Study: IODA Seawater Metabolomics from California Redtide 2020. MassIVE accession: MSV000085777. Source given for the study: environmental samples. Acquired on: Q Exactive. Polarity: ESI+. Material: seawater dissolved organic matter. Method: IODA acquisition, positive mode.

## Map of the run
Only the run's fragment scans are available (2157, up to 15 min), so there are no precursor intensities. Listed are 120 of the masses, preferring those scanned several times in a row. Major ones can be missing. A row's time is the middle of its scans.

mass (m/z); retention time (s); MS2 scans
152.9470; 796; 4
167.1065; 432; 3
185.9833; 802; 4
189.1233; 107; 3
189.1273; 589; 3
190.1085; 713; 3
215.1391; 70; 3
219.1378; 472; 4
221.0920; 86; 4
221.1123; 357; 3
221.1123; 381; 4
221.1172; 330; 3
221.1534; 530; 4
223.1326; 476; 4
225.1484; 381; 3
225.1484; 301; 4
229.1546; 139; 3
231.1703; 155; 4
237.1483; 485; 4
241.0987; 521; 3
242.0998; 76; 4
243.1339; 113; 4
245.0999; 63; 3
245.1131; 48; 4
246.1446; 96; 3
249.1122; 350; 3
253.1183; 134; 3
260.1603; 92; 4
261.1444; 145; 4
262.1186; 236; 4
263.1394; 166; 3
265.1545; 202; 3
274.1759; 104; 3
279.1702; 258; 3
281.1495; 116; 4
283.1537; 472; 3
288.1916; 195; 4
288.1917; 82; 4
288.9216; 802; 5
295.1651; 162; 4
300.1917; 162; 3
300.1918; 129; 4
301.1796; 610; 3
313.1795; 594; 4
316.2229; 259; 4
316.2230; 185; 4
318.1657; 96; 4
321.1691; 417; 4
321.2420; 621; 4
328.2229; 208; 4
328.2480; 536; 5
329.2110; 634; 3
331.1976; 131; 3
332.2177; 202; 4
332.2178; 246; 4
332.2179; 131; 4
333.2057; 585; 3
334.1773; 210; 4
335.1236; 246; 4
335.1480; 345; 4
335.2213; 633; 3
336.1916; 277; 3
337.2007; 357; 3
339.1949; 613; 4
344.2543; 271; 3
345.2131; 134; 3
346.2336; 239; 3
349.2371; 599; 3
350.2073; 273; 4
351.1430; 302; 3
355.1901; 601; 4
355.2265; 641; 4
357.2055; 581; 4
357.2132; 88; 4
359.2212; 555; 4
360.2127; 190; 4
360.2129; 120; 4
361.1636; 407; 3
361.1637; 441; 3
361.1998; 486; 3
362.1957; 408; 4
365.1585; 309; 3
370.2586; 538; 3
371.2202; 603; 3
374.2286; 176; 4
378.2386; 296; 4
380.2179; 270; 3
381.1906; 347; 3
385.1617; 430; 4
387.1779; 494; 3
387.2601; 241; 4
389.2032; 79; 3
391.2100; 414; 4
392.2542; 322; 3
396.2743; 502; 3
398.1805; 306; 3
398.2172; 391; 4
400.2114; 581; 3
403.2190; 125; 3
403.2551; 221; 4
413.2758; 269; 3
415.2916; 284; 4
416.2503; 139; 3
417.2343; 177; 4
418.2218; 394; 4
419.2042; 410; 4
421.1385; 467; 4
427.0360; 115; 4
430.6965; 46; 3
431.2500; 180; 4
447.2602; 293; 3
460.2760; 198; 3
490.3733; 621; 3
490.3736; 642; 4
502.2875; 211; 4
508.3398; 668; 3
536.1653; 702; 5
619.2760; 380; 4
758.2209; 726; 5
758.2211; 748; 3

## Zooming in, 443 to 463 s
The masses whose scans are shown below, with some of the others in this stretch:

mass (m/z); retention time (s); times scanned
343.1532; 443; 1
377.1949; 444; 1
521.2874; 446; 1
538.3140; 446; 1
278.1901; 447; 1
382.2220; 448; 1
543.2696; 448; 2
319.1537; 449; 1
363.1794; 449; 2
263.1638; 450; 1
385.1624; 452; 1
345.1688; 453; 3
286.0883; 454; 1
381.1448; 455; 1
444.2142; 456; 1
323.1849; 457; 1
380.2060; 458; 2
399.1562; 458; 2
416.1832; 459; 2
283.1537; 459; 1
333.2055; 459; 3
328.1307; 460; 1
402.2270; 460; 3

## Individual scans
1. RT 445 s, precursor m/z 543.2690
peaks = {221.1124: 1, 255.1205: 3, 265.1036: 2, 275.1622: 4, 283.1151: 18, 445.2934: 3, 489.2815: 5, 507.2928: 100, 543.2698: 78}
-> Ion formula probably C26H45ClNaO8+. Estimated probability 0.68.
Peak formulas, by exact mass:
- 543.2698 = precursor
- 507.2928 = C26H44NaO8+
- 283.1151 = C12H20NaO6+

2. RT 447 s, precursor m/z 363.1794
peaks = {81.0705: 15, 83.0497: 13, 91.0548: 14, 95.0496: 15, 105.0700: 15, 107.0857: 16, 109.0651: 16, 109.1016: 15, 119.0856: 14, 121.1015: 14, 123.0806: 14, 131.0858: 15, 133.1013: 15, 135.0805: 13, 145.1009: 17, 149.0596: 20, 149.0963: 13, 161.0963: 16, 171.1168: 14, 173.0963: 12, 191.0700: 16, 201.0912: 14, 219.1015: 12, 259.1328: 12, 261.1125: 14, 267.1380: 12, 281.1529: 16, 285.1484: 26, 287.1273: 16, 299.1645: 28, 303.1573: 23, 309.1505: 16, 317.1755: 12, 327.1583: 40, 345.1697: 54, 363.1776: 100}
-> Precursor loses H2O to 345.1697, 2 H2O to 327.1583, CH2O2 to 317.1755, CH2O2 + H2O to 299.1645. Fragments with one fitting formula: 171.1168 C13H15+, 149.0963 C10H13O+, 145.1009 C11H13+, 135.0805 C9H11O+, 133.1013 C10H13+, 131.0858 C10H11+, 123.0806 C8H11O+, 121.1015 C9H13+, 119.0856 C9H11+, 109.1016 C8H13+, 109.0651 C7H9O+, 107.0857 C8H11+, 105.0700 C8H9+, 95.0496 C6H7O+, 91.0548 C7H7+, 83.0497 C5H7O+, 81.0705 C6H9+. No formula scored well. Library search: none.

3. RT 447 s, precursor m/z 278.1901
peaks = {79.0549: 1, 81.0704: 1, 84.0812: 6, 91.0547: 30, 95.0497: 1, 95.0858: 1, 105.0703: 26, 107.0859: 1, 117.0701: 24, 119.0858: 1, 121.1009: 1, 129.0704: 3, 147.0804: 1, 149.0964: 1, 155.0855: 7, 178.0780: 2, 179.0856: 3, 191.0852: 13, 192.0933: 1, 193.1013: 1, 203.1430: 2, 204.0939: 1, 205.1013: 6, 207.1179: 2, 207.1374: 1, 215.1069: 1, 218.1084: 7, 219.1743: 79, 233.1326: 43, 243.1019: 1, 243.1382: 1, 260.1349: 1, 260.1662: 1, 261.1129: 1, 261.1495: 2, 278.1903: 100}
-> Ion formula probably C20H24N+. Estimated probability 0.86.
Peak formulas, by exact mass:
- 278.1903 = precursor
- 233.1326 = C18H17+
- 205.1013 = C16H13+
- 191.0852 = C15H11+
- 155.0855 = C12H11+
- 117.0701 = C9H9+
- 105.0703 = C8H9+
- 91.0547 = C7H7+
- 84.0812 = C5H10N+

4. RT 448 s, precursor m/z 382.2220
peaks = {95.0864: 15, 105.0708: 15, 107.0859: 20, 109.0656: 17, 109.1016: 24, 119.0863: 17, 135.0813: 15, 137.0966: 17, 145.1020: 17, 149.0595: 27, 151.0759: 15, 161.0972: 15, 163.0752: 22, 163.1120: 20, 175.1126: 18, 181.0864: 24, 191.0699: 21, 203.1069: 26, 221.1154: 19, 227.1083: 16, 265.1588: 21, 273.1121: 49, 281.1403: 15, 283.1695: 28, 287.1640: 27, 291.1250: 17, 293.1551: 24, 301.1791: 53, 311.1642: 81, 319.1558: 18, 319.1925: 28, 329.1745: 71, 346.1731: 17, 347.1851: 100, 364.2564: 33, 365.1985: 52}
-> Ion C20H32NO6+, likely [M+NH4]+ of C20H28O6; structure open. Estimated probability 0.93.
Peak formulas, by exact mass:
- 347.1851 = C20H27O5+
- 329.1745 = C20H25O4+
- 311.1642 = C20H23O3+
- 301.1791 = C19H25O3+
- 287.1640 = C18H23O3+
- 283.1695 = C19H23O2+
- 265.1588 = C19H21O+
- 203.1069 = C13H15O2+
- 191.0699 = C11H11O3+
- 181.0864 = C10H13O3+
- 175.1126 = C12H15O+
- 163.1120 = C11H15O+
- 163.0752 = C10H11O2+
- 161.0972 = C11H13O+
- 151.0759 = C9H11O2+
- 149.0595 = C9H9O2+
- 145.1020 = C11H13+
- 137.0966 = C9H13O+
- 135.0813 = C9H11O+
- 119.0863 = C9H11+
- 109.1016 = C8H13+
- 109.0656 = C7H9O+
- 107.0859 = C8H11+
- 105.0708 = C8H9+
- 95.0864 = C7H11+

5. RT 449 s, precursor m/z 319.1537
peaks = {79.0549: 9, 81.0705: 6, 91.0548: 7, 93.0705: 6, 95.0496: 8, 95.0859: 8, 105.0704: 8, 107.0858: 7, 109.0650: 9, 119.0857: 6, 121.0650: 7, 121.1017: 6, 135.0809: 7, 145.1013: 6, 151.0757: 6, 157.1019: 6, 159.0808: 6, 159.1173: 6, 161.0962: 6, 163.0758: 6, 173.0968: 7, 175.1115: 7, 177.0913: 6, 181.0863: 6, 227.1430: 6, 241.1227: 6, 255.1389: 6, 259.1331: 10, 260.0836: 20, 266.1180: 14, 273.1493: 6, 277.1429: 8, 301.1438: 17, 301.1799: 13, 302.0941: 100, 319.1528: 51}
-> Composition C18H23O5+; not identified further. Some main peaks are unassigned, so the spectrum may be mixed.

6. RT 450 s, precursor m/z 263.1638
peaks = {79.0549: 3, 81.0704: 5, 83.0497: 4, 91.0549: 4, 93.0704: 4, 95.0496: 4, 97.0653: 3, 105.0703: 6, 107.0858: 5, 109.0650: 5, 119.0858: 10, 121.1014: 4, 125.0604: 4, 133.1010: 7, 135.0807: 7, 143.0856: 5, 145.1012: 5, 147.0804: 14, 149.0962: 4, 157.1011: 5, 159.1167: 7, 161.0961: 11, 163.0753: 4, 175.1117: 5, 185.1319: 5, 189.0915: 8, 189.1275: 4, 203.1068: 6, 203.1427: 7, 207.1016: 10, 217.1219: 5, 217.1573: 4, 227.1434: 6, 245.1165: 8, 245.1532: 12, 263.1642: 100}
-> Composition C16H23O3+; not identified further. Estimated probability 1.00.
Peak formulas, by exact mass:
- 263.1642 = precursor
- 245.1532 = C16H21O2+
- 227.1434 = C16H19O+
- 217.1219 = C14H17O2+
- 207.1016 = C12H15O3+
- 203.1427 = C14H19O+
- 203.1068 = C13H15O2+
- 189.1275 = C13H17O+
- 189.0915 = C12H13O2+
- 185.1319 = C14H17+
- 175.1117 = C12H15O+
- 163.0753 = C10H11O2+
- 161.0961 = C11H13O+
- 159.1167 = C12H15+
- 157.1011 = C12H13+
- 149.0962 = C10H13O+
- 147.0804 = C10H11O+
- 145.1012 = C11H13+
- 143.0856 = C11H11+
- 135.0807 = C9H11O+
- 133.1010 = C10H13+
- 125.0604 = C7H9O2+
- 121.1014 = C9H13+
- 119.0858 = C9H11+
- 109.0650 = C7H9O+
- 107.0858 = C8H11+
- 105.0703 = C8H9+
- 97.0653 = C6H9O+
- 95.0496 = C6H7O+
- 93.0704 = C7H9+
- 91.0549 = C7H7+
- 83.0497 = C5H7O+
- 81.0704 = C6H9+
- 79.0549 = C6H7+

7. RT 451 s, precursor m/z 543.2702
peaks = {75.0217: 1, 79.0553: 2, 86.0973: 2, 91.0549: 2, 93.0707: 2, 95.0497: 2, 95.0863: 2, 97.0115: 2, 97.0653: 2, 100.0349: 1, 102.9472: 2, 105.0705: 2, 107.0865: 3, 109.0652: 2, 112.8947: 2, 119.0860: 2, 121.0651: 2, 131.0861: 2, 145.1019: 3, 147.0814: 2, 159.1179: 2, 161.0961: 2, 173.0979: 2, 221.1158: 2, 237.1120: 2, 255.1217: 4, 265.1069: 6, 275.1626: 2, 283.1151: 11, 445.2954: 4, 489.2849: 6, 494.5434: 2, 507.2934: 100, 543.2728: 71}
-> Ion formula probably C26H45ClNaO8+. Estimated probability 0.68.
Peak formulas, by exact mass:
- 543.2728 = precursor
- 507.2934 = C26H44NaO8+
- 283.1151 = C12H20NaO6+
- 265.1069 = C14H17O5+

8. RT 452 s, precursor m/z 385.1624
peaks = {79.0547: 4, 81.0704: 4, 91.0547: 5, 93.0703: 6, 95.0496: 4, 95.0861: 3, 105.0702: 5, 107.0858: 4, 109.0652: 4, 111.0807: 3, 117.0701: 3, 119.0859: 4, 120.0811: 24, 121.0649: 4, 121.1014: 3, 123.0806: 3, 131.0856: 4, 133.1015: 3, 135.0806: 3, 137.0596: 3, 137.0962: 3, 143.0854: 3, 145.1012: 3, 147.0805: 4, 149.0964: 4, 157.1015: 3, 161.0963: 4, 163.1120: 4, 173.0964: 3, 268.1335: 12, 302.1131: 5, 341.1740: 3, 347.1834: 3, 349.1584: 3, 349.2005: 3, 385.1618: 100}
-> Precursor loses CO2 to 341.1740. Fragments with one fitting formula: 163.1120 C11H15O+, 157.1015 C12H13+, 149.0964 C10H13O+, 145.1012 C11H13+, 143.0854 C11H11+, 137.0962 C9H13O+, 135.0806 C9H11O+, 133.1015 C10H13+, 131.0856 C10H11+, 123.0806 C8H11O+, 121.1014 C9H13+, 121.0649 C8H9O+, 120.0811 C8H10N+, 119.0859 C9H11+, 117.0701 C9H9+, 111.0807 C7H11O+, 109.0652 C7H9O+, 107.0858 C8H11+, 105.0702 C8H9+, 95.0861 C7H11+, 95.0496 C6H7O+, 93.0703 C7H9+, 91.0547 C7H7+, 81.0704 C6H9+, 79.0547 C6H7+. No formula scored well. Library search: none.

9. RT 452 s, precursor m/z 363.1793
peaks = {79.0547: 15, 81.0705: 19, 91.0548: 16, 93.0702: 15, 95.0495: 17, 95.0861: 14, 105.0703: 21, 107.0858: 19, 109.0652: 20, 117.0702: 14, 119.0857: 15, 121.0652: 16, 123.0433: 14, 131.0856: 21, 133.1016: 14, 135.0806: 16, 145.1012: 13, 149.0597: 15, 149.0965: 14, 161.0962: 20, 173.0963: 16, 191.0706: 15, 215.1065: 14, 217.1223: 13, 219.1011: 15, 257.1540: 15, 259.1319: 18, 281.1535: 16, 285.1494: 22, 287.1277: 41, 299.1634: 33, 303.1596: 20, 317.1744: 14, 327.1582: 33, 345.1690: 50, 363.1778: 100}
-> Precursor loses H2O to 345.1690, 2 H2O to 327.1582, C2H4O2 to 303.1596, CH2O2 + H2O to 299.1634. Fragments with one fitting formula: 149.0965 C10H13O+, 145.1012 C11H13+, 135.0806 C9H11O+, 133.1016 C10H13+, 131.0856 C10H11+, 121.0652 C8H9O+, 119.0857 C9H11+, 117.0702 C9H9+, 109.0652 C7H9O+, 107.0858 C8H11+, 105.0703 C8H9+, 95.0861 C7H11+, 95.0495 C6H7O+, 93.0702 C7H9+, 91.0548 C7H7+, 81.0705 C6H9+, 79.0547 C6H7+. No formula scored well. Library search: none.

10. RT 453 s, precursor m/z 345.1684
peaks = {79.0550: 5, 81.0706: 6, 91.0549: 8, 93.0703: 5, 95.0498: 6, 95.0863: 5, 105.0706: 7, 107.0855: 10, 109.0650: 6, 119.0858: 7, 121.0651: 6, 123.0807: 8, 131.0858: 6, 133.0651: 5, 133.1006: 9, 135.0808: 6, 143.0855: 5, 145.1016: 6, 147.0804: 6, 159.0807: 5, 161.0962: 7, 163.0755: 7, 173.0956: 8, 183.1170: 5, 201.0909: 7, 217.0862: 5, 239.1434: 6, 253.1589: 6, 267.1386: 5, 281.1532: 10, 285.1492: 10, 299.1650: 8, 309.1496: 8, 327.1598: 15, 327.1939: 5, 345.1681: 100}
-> Ion formula probably C20H25O5+. Estimated probability 0.90.
Peak formulas, by exact mass:
- 345.1681 = precursor
- 327.1598 = C20H23O4+
- 309.1496 = C20H21O3+
- 299.1650 = C19H23O3+
- 285.1492 = C18H21O3+
- 281.1532 = C19H21O2+
- 267.1386 = C18H19O2+
- 253.1589 = C18H21O+
- 239.1434 = C17H19O+
- 217.0862 = C13H13O3+
- 201.0909 = C13H13O2+
- 183.1170 = C14H15+
- 173.0956 = C12H13O+
- 163.0755 = C10H11O2+
- 161.0962 = C11H13O+
- 159.0807 = C11H11O+
- 147.0804 = C10H11O+
- 145.1016 = C11H13+
- 143.0855 = C11H11+
- 135.0808 = C9H11O+
- 133.1006 = C10H13+
- 133.0651 = C9H9O+
- 131.0858 = C10H11+
- 123.0807 = C8H11O+
- 121.0651 = C8H9O+
- 119.0858 = C9H11+
- 109.0650 = C7H9O+
- 107.0855 = C8H11+
- 105.0706 = C8H9+
- 95.0863 = C7H11+
- 95.0498 = C6H7O+
- 93.0703 = C7H9+
- 91.0549 = C7H7+
- 81.0706 = C6H9+
- 79.0550 = C6H7+

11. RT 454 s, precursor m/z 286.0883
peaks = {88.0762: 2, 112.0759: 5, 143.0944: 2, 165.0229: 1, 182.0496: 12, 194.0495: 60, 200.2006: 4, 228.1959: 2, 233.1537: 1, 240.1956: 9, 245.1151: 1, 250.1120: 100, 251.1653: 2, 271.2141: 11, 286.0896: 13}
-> Ion C11H17ClN5S+, likely [M+H]+ of C11H16ClN5S; structure open. Estimated probability 0.73.
Peak formulas, by exact mass:
- 286.0896 = precursor
- 250.1120 = C11H16N5S+
- 194.0495 = C7H8N5S+
- 182.0496 = C6H8N5S+

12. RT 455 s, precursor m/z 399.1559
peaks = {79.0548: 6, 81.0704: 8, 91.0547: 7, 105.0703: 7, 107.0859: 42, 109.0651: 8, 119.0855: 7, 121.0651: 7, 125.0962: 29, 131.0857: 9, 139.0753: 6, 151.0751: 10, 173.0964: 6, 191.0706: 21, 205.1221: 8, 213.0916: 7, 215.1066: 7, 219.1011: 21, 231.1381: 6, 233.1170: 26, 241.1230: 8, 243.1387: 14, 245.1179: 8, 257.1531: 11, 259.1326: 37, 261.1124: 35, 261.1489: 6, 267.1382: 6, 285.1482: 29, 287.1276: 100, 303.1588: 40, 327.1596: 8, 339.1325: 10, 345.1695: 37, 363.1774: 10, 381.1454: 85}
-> Likely calcium adduct ion: CaC17H29NO7+. Estimated probability 0.50.

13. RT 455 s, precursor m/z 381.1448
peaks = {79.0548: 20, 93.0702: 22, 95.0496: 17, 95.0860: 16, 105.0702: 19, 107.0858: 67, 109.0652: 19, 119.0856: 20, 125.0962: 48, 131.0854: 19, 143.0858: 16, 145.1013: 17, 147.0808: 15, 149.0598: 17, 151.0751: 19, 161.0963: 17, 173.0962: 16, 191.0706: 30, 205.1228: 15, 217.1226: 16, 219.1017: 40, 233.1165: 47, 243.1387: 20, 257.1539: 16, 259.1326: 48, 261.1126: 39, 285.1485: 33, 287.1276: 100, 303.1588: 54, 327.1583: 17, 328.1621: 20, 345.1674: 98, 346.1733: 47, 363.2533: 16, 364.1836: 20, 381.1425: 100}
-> Fragments with one fitting formula: 145.1013 C11H13+, 143.0858 C11H11+, 131.0854 C10H11+, 125.0962 C8H13O+, 119.0856 C9H11+, 109.0652 C7H9O+, 107.0858 C8H11+, 105.0702 C8H9+, 95.0860 C7H11+, 95.0496 C6H7O+, 93.0702 C7H9+, 79.0548 C6H7+. No formula scored well. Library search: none.

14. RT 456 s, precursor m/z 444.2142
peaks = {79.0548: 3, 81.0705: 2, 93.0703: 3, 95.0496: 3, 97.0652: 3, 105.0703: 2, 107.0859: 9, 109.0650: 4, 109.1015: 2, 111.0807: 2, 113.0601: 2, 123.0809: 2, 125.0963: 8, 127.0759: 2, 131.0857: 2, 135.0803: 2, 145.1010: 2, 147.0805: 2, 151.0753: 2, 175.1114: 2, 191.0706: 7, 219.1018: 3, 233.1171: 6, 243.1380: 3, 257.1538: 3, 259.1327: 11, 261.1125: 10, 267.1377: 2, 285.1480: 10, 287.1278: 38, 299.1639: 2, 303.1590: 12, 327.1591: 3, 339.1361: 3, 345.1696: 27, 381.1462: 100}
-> Candidate ion formulas, none certain: C21H35NO7P+ 0.59. Top candidate: [M+H]+ of C21H34NO7P. Assuming C21H35NO7P+: peaks explained: 381.1462 C19H26O6P+, 303.1590 C18H23O4+, 285.1480 C18H21O3+, 261.1125 C15H17O4+, 259.1327 C16H19O3+, 233.1171 C14H17O3+, 191.0706 C11H11O3+, 125.0963 C8H13O+, 107.0859 C8H11+. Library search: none.

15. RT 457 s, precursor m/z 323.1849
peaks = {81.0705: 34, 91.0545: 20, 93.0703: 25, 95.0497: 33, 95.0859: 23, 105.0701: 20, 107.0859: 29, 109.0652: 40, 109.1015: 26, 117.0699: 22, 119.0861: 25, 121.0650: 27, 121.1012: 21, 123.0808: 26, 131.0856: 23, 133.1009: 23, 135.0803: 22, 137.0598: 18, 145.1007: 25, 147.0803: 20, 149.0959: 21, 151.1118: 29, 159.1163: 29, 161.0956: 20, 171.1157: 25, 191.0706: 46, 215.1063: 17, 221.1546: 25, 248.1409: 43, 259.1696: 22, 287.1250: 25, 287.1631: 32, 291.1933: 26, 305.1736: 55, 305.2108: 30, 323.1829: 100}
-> Ion C18H27O5+, likely [M+H]+ of C18H26O5; structure open. Estimated probability 0.76.
Peak formulas, by exact mass:
- 323.1829 = precursor
- 259.1696 = C17H23O2+
- 248.1409 = C15H20O3+•
- 221.1546 = C14H21O2+
- 191.0706 = C11H11O3+
- 161.0956 = C11H13O+
- 159.1163 = C12H15+
- 151.1118 = C10H15O+
- 149.0959 = C10H13O+
- 147.0803 = C10H11O+
- 145.1007 = C11H13+
- 137.0598 = C8H9O2+
- 135.0803 = C9H11O+
- 133.1009 = C10H13+
- 131.0856 = C10H11+
- 123.0808 = C8H11O+
- 121.1012 = C9H13+
- 121.0650 = C8H9O+
- 119.0861 = C9H11+
- 117.0699 = C9H9+
- 109.1015 = C8H13+
- 109.0652 = C7H9O+
- 107.0859 = C8H11+
- 105.0701 = C8H9+
- 95.0859 = C7H11+
- 95.0497 = C6H7O+
- 93.0703 = C7H9+
- 91.0545 = C7H7+
- 81.0705 = C6H9+

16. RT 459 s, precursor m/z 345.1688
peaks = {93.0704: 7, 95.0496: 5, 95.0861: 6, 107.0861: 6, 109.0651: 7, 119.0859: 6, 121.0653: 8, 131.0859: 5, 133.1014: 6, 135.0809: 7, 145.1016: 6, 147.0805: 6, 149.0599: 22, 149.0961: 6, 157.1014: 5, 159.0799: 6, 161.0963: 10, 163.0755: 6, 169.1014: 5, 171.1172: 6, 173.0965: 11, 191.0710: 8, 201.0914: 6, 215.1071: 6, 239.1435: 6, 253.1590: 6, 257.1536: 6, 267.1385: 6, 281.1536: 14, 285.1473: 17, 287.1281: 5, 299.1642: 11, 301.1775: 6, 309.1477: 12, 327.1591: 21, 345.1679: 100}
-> Precursor loses H2O to 327.1591, 2 H2O to 309.1477, C2H4O2 to 285.1473, CH2O2 + H2O to 281.1536. Fragments with one fitting formula: 171.1172 C13H15+, 169.1014 C13H13+, 157.1014 C12H13+, 149.0961 C10H13O+, 145.1016 C11H13+, 135.0809 C9H11O+, 133.1014 C10H13+, 131.0859 C10H11+, 121.0653 C8H9O+, 119.0859 C9H11+, 109.0651 C7H9O+, 107.0861 C8H11+, 95.0861 C7H11+, 95.0496 C6H7O+, 93.0704 C7H9+. No formula scored well. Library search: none.

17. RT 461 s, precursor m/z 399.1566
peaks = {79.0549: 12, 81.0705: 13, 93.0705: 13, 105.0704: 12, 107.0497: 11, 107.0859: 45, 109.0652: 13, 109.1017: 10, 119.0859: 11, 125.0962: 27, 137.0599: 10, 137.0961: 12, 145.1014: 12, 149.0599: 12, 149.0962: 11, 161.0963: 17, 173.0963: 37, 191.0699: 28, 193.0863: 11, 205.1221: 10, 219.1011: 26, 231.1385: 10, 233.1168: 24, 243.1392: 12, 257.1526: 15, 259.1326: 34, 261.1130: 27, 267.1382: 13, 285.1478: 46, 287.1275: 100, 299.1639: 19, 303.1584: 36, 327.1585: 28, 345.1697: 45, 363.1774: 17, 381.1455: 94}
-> Likely calcium adduct ion: CaC17H29NO7+. Estimated probability 0.50.

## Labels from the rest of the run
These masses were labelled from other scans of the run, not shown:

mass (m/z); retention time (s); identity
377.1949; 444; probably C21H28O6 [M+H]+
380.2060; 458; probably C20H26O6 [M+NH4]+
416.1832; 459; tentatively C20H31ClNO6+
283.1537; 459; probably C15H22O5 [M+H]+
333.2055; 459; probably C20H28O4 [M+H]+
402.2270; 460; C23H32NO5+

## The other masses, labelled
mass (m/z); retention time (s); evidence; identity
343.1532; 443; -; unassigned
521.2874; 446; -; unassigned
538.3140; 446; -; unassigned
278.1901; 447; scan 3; tentatively C20H24N+
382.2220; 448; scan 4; probably C20H28O6 [M+NH4]+
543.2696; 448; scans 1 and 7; tentatively C26H45ClNaO8+
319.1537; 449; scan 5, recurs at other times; probably C18H23O5+ (the spectrum may be mixed) (perhaps background, or a peak's tail)
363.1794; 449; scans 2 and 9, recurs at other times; unassigned (perhaps background, or a peak's tail)
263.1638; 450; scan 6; C16H23O3+
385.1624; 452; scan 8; unassigned
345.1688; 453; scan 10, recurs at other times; tentatively C20H25O5+ (perhaps background, or a peak's tail)
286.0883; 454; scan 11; probably C11H16ClN5S [M+H]+
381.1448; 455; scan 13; unassigned
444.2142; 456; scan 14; unassigned
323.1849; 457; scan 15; probably C18H26O5 [M+H]+
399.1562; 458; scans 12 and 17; probably a calcium adduct ion
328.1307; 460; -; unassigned